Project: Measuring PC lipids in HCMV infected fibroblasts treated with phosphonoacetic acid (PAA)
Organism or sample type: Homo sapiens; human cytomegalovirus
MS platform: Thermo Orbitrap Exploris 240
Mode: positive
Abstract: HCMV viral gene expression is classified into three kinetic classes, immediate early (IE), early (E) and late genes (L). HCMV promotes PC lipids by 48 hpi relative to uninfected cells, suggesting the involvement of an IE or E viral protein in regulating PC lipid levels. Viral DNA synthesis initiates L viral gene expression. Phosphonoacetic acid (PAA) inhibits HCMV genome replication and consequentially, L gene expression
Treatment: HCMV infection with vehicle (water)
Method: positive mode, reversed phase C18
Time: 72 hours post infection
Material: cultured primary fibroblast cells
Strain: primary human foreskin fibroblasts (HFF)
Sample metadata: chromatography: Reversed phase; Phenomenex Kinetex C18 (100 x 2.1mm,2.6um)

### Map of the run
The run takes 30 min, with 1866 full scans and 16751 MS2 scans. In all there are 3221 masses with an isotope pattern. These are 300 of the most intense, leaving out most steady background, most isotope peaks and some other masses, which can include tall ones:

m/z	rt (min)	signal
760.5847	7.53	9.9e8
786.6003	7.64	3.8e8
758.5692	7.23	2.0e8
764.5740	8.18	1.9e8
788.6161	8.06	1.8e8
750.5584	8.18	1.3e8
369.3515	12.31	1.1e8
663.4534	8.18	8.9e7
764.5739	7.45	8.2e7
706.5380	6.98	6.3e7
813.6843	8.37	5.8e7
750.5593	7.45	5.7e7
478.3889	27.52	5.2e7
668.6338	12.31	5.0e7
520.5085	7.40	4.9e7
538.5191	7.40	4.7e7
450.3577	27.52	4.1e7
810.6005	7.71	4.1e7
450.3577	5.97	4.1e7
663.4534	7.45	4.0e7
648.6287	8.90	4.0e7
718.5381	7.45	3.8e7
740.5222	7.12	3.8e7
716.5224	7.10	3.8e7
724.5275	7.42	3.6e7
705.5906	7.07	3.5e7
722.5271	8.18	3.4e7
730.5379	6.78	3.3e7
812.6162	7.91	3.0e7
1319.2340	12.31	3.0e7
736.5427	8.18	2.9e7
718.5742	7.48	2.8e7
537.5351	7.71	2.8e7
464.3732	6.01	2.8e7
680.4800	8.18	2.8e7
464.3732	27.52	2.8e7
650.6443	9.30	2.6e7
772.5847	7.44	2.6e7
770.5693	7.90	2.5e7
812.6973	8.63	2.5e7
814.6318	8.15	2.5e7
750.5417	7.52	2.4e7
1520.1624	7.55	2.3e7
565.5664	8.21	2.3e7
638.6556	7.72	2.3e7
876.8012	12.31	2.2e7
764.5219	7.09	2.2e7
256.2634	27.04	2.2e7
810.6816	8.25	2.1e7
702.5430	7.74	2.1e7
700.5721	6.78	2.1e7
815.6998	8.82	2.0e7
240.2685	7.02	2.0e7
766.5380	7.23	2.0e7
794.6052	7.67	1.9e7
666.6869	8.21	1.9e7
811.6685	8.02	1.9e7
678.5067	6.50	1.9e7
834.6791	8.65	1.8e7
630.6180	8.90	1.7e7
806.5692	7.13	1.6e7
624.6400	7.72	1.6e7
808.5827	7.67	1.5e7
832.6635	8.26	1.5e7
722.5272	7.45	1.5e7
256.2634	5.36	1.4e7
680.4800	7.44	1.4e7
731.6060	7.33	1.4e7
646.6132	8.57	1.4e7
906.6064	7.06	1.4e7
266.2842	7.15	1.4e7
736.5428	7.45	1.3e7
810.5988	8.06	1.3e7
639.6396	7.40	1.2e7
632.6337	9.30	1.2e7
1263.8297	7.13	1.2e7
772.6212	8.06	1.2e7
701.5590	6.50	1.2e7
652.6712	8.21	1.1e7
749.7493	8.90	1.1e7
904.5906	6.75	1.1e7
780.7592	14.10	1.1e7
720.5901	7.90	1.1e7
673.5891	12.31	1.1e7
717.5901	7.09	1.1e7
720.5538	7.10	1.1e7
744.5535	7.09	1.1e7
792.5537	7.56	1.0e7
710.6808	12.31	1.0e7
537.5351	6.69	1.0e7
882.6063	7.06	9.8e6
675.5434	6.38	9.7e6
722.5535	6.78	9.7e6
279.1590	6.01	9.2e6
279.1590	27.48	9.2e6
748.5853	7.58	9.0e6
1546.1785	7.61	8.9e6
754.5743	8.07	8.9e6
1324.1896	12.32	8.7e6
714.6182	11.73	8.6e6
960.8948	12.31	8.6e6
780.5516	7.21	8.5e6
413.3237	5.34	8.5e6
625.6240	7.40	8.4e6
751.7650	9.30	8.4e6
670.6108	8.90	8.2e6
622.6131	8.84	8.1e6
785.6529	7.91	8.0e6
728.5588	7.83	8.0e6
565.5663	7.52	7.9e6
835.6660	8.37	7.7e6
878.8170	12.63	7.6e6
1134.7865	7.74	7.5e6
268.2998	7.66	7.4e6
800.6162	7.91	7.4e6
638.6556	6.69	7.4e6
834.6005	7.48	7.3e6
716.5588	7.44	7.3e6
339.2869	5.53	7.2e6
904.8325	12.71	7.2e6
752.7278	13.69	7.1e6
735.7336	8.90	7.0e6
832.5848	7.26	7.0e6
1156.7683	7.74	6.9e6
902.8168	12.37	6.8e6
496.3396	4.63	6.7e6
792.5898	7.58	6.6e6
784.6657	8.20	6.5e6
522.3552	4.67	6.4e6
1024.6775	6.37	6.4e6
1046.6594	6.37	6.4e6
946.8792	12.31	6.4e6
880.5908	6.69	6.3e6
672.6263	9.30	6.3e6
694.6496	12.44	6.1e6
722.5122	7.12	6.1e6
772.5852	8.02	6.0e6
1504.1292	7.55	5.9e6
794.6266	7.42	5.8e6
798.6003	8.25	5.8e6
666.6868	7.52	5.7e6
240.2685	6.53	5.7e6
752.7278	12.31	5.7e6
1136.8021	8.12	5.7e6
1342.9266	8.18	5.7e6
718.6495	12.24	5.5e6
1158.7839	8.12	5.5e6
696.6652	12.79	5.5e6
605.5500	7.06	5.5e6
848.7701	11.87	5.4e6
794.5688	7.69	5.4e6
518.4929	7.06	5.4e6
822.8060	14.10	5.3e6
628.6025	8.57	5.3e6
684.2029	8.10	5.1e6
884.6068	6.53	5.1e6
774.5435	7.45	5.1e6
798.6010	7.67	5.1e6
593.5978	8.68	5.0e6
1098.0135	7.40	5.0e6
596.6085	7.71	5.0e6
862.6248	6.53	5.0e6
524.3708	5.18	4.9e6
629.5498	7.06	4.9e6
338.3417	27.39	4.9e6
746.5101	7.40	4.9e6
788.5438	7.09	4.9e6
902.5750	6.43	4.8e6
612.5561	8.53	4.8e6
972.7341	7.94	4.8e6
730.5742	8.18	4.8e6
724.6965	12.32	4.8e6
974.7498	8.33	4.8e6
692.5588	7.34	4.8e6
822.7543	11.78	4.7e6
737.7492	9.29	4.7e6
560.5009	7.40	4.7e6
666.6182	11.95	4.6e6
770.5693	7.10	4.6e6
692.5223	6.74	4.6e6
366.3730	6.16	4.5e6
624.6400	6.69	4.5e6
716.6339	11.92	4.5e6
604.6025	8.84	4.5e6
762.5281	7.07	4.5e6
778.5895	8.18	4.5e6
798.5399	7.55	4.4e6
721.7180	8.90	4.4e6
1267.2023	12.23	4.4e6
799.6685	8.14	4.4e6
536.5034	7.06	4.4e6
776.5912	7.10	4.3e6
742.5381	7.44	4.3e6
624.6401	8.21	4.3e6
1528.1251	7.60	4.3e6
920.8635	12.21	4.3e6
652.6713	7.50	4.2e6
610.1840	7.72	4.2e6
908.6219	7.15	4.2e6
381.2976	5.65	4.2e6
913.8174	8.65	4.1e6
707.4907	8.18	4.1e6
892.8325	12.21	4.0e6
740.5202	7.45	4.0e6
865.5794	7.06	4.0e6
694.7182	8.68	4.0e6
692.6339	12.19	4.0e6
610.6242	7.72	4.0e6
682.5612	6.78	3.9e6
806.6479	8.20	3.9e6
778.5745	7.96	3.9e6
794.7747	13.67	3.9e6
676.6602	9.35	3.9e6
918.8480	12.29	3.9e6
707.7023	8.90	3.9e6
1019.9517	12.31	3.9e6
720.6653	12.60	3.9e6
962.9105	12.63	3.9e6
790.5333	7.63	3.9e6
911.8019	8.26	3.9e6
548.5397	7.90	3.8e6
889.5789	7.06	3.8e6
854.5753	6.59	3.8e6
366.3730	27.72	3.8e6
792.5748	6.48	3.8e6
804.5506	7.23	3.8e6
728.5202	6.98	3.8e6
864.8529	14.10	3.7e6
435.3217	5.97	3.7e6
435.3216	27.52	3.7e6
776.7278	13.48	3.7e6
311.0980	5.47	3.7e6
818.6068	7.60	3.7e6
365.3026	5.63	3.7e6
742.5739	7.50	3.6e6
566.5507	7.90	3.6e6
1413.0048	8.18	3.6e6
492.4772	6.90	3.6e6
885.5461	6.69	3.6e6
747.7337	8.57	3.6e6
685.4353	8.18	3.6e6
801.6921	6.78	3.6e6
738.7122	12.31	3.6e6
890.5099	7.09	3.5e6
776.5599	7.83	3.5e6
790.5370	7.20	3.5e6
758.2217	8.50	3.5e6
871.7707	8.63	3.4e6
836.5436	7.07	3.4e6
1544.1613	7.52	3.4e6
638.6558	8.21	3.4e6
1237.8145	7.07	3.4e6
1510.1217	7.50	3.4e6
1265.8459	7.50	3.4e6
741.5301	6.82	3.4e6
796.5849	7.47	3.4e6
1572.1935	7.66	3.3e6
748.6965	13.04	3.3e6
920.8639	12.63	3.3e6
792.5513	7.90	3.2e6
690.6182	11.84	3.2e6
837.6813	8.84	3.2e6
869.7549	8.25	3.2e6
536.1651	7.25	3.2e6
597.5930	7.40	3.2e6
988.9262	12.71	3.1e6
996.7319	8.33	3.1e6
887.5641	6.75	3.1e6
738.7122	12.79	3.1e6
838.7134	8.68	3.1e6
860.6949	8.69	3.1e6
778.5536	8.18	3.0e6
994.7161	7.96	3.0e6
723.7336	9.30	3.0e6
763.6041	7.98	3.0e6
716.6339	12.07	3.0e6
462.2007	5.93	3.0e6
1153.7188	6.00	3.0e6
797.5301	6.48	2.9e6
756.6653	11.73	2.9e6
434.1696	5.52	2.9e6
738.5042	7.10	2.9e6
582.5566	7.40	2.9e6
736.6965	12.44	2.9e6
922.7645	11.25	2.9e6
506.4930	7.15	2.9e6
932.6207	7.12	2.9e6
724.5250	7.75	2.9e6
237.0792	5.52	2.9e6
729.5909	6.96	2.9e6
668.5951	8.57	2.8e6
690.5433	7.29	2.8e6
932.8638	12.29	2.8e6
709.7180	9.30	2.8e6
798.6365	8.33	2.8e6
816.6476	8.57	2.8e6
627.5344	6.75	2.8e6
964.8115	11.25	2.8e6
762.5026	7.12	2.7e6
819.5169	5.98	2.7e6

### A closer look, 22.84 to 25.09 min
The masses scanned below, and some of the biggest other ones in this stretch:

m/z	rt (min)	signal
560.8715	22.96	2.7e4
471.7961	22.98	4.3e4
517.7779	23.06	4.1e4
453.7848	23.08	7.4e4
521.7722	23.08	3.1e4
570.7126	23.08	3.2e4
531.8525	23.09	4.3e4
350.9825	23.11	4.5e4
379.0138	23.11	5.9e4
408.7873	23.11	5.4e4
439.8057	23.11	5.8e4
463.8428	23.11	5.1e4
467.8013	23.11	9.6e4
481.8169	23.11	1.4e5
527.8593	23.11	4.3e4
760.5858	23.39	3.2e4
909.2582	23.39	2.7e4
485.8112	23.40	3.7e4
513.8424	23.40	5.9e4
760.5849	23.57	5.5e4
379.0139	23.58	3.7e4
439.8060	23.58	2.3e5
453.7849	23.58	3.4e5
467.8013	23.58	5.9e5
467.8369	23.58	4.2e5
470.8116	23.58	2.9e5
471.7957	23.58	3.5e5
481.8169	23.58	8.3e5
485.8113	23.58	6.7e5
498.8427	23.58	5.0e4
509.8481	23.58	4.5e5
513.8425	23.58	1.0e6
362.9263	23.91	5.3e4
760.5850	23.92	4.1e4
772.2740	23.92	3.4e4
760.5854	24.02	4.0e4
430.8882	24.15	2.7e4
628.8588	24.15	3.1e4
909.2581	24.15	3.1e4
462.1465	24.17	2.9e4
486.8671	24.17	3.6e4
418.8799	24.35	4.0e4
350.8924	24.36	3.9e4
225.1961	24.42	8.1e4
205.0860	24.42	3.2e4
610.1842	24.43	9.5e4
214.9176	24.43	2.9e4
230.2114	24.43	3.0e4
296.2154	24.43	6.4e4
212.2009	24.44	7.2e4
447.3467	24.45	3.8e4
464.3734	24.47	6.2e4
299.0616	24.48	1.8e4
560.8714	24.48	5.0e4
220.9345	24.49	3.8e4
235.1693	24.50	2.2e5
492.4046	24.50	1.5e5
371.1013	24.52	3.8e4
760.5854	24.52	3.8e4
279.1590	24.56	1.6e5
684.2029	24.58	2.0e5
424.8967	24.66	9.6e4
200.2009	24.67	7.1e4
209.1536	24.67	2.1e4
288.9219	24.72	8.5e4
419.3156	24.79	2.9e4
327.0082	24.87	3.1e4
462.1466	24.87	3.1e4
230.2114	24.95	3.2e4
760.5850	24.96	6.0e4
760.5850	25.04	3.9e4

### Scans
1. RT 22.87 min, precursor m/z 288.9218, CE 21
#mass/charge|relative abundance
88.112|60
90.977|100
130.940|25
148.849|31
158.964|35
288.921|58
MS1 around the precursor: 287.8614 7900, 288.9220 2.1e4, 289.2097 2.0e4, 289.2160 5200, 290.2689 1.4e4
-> Likely inorganic or metal-containing ion. This scan alone may not settle the call. Confidence 0.78. The spectrum may be mixed.

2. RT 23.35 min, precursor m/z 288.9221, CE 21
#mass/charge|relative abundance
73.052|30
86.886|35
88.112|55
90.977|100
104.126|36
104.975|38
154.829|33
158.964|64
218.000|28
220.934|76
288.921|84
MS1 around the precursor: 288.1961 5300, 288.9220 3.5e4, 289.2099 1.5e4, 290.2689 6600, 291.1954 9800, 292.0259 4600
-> Likely inorganic or metal-containing ion. Confidence 0.80.

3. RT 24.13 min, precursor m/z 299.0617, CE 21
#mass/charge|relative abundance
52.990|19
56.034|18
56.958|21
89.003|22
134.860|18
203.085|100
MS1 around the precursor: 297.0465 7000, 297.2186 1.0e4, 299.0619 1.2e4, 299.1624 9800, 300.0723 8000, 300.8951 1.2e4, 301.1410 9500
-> Best ion formula, uncertain: C20H12OP+. Possibly formed in the source.

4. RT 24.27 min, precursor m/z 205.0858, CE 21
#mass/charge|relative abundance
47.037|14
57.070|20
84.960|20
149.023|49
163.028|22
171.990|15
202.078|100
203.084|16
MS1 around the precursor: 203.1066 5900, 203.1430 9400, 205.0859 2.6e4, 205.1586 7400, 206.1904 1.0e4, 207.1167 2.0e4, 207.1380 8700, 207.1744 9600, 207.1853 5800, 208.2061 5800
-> Best ion formula, uncertain: C12H13O3+.

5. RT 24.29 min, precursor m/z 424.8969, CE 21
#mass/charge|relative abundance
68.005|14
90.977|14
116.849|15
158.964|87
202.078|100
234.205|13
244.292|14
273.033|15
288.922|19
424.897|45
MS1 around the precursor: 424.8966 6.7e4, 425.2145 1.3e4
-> Likely inorganic or metal-containing ion. This scan alone may not settle the call. Confidence 0.78.

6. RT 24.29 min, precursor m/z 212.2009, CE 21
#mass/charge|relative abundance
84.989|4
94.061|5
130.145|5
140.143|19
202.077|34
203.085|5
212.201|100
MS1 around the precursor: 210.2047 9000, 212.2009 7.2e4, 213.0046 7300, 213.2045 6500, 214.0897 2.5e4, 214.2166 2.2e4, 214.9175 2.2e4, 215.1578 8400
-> Best ion formula, uncertain: C13H26NO+.

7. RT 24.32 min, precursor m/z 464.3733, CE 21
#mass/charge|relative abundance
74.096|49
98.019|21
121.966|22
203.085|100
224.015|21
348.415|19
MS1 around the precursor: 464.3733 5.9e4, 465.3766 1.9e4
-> Best ion formula, uncertain: C28H50NO4+.

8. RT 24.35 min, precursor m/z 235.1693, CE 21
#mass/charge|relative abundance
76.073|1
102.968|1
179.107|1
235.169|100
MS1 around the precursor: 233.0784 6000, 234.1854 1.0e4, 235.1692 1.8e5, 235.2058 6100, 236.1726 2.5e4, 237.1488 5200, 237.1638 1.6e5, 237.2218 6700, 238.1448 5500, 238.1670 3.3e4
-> Best ion formula, uncertain: C15H23O2+.

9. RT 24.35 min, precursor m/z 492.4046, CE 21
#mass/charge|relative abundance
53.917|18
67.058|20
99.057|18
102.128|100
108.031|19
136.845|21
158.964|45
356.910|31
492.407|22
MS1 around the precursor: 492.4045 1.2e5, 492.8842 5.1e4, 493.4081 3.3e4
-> Best ion formula, uncertain: C30H54NO4+. This scan alone may not settle the call. Some main peaks are unassigned, so the spectrum may be mixed.

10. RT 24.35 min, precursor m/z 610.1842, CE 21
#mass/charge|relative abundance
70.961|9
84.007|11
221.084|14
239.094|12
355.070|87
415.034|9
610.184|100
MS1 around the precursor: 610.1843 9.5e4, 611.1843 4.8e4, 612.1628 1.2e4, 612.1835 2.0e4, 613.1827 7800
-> Likely siloxane background ion. Confidence 0.95.

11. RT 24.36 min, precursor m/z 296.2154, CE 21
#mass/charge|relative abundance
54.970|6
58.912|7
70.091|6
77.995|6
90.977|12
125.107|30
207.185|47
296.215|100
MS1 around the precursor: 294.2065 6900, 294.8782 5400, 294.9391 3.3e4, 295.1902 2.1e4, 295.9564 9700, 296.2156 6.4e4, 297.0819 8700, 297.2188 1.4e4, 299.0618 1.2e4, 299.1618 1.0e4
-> Formula candidates: C16H30N3S+, score 0.37. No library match.

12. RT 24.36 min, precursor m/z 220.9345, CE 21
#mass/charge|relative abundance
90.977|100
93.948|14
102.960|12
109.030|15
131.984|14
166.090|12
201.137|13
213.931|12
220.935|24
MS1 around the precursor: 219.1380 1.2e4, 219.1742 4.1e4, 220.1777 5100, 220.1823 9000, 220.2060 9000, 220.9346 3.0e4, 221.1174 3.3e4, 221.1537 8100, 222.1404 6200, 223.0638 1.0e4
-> Likely inorganic or metal-containing ion. Confidence 0.65. The spectrum may be mixed.

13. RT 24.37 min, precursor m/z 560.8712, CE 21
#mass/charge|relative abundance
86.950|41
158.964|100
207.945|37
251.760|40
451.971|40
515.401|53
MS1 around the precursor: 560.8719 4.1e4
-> Likely inorganic or metal-containing ion. Confidence 0.65.

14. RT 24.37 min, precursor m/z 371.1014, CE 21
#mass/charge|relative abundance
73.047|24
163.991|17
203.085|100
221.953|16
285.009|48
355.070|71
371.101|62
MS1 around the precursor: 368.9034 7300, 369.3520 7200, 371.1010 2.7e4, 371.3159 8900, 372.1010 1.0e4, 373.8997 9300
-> Likely siloxane background ion. Confidence 0.95.

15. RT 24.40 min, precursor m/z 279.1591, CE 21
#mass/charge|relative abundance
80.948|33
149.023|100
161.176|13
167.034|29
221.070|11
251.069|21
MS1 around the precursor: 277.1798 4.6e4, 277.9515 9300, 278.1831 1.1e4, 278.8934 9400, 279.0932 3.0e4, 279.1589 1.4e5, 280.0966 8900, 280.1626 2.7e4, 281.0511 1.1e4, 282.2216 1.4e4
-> Best ion formula, uncertain: C16H23O4+. This scan alone may not settle the call. Confidence 0.86.
Candidates for C16H22O4 [M+H]+, with the chance of each:
  Octyl hydrogen phthalate, CCCCCCCCOC(=O)c1ccccc1C(=O)O, p=0.14
  Diisobutyl phthalate, CC(C)COC(=O)c1ccccc1C(=O)OCC(C)C, p=0.03
  O=C1CCC2(CC1)OOC1(O2)C2CC3CC(C2)CC1C3, p=0.03
  something else, p=0.80
Annotated peaks:
  149.023 C8H5O3+
  167.034 C8H7O4+

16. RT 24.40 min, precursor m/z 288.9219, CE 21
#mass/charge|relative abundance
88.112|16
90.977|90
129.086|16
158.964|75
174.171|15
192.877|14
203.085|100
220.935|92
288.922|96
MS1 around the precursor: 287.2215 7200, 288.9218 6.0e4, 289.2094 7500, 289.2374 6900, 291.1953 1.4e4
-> Likely inorganic or metal-containing ion. Confidence 0.80.

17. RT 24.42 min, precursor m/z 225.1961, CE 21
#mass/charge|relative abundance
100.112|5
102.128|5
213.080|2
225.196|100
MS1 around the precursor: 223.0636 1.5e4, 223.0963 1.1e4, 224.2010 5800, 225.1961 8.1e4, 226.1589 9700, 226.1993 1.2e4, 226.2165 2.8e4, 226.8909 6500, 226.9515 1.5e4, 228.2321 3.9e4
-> Likely formula C13H24N2O ([M+H]+, ion C13H25N2O+). Confidence 0.78.
Candidates for C13H24N2O [M+H]+, with the chance of each:
  Dicyclohexylurea, O=C(NC1CCCCC1)NC1CCCCC1, p=0.36
  something else, p=0.64
Annotated peaks:
  100.112 C6H14N+
  102.128 C6H16N+
  225.196 C13H25N2O+ precursor

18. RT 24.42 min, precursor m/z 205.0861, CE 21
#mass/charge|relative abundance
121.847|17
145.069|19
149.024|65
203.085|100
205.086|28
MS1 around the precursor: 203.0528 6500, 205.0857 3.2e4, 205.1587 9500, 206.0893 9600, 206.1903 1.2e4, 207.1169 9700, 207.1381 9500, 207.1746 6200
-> Best ion formula, uncertain: C12H13O3+. This scan alone may not settle the call.

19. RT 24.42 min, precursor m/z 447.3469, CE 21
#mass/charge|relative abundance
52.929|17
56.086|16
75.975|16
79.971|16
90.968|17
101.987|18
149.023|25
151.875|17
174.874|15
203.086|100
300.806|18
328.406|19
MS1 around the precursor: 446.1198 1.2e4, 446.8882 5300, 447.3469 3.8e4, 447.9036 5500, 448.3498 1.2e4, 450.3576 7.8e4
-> Best ion formula, uncertain: C28H47O4+. Some main peaks are unassigned, so the spectrum may be mixed.

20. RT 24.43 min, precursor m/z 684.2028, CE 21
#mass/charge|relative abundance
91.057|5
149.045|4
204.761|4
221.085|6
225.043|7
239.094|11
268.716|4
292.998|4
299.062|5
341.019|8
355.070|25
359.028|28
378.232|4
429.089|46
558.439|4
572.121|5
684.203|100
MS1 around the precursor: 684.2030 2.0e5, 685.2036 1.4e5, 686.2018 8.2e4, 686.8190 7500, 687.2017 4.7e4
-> Likely siloxane background ion. Confidence 0.95.

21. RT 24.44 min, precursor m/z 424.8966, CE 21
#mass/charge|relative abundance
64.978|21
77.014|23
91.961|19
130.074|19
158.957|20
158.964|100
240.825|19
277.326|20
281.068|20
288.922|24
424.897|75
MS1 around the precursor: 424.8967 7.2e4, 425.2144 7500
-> Likely inorganic or metal-containing ion. Confidence 0.65.

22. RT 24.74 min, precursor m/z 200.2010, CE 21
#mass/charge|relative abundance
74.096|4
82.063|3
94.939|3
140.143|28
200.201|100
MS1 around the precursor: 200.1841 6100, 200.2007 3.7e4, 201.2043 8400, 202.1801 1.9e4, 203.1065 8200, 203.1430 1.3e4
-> Composition C12H26NO+; not identified further. Confidence 0.98.
Annotated peaks:
  74.096 C4H12N+
  140.143 C9H18N+ loss of C3H8O
  200.201 C12H26NO+ precursor

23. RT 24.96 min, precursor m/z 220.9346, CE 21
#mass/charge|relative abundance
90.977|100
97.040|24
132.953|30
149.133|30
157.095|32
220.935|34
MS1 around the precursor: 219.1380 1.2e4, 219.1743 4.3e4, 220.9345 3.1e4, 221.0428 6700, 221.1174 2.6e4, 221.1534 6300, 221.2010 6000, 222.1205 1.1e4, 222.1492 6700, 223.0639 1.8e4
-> No confident formula. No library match. The spectrum may be mixed.

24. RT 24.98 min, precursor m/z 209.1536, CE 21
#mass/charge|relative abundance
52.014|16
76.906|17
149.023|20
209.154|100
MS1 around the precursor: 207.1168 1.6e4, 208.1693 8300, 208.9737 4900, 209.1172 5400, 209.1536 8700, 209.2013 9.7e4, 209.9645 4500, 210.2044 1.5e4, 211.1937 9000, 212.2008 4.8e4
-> Best ion formula, uncertain: C13H21O2+. The spectrum may be mixed.

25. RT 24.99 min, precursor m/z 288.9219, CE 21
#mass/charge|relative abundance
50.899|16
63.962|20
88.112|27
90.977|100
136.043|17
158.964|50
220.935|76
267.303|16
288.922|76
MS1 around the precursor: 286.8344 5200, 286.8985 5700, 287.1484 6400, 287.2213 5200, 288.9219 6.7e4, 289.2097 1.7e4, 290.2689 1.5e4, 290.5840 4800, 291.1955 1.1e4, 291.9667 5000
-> Likely inorganic or metal-containing ion. Confidence 0.80.

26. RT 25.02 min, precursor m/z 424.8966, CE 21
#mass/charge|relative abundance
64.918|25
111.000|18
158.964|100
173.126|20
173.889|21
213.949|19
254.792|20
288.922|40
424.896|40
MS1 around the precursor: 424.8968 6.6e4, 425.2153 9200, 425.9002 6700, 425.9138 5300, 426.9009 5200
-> Likely inorganic or metal-containing ion. Confidence 0.65.

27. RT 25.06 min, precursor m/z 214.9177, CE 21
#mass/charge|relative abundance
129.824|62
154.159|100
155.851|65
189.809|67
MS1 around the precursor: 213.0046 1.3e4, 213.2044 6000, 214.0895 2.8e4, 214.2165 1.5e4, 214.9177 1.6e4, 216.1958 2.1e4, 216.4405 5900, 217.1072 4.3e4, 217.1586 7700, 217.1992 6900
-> Likely inorganic or metal-containing ion. Confidence 0.65.

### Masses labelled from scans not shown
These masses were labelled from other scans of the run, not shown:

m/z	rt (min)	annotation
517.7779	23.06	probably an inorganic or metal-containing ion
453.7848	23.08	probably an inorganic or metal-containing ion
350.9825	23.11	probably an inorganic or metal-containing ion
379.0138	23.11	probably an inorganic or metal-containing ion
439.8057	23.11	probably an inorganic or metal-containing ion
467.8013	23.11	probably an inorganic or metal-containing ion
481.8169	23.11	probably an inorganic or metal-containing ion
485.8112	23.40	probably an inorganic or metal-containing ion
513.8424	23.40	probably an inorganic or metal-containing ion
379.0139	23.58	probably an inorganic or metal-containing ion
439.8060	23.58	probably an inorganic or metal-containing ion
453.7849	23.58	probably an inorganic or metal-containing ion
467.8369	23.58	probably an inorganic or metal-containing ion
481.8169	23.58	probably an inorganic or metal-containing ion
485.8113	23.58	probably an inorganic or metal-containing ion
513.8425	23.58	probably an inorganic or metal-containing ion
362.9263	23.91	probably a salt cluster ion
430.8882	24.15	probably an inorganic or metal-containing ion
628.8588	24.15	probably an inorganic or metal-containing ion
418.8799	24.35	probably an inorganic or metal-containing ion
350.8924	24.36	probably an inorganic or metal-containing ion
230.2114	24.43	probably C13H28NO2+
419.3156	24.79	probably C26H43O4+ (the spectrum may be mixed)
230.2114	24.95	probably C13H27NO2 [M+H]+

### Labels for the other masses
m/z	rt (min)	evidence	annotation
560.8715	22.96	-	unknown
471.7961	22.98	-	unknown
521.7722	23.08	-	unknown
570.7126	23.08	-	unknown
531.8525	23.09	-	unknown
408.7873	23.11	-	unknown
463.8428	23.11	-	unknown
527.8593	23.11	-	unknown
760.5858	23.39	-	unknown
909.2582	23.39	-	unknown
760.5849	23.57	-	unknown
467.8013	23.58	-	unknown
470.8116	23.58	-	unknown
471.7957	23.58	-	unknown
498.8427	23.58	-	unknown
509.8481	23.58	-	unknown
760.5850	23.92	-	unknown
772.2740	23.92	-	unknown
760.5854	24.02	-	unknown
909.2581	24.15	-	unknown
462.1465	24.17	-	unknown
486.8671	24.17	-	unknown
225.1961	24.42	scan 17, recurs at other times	probably C13H24N2O [M+H]+ (perhaps background, or a peak's tail)
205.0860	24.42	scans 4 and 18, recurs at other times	tentatively C12H13O3+ (perhaps background, or a peak's tail)
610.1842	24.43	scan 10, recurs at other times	probably a siloxane background ion (perhaps background, or a peak's tail)
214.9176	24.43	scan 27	probably an inorganic or metal-containing ion
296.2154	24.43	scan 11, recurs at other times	unknown (perhaps background, or a peak's tail)
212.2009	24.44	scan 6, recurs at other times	tentatively C13H26NO+ (perhaps background, or a peak's tail)
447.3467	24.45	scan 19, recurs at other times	tentatively C28H47O4+ (the spectrum may be mixed) (perhaps background, or a peak's tail)
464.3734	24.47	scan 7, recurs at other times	tentatively C28H50NO4+ (perhaps background, or a peak's tail)
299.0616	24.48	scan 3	tentatively C20H12OP+
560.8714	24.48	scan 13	probably an inorganic or metal-containing ion
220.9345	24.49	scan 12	probably an inorganic or metal-containing ion
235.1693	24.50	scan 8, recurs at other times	tentatively C15H23O2+ (perhaps background, or a peak's tail)
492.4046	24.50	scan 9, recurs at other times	tentatively C30H54NO4+ (the spectrum may be mixed) (perhaps background, or a peak's tail)
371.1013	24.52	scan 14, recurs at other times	probably a siloxane background ion (perhaps background, or a peak's tail)
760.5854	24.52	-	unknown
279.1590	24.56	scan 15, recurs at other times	tentatively C16H23O4+ (perhaps background, or a peak's tail)
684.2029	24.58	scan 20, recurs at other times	probably a siloxane background ion (perhaps background, or a peak's tail)
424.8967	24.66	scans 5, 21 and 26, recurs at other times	probably an inorganic or metal-containing ion (perhaps background, or a peak's tail)
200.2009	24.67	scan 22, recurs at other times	C12H26NO+ (perhaps background, or a peak's tail)
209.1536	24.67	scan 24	tentatively C13H21O2+ (the spectrum may be mixed)
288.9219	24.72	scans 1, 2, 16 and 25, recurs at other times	probably an inorganic or metal-containing ion (perhaps background, or a peak's tail)
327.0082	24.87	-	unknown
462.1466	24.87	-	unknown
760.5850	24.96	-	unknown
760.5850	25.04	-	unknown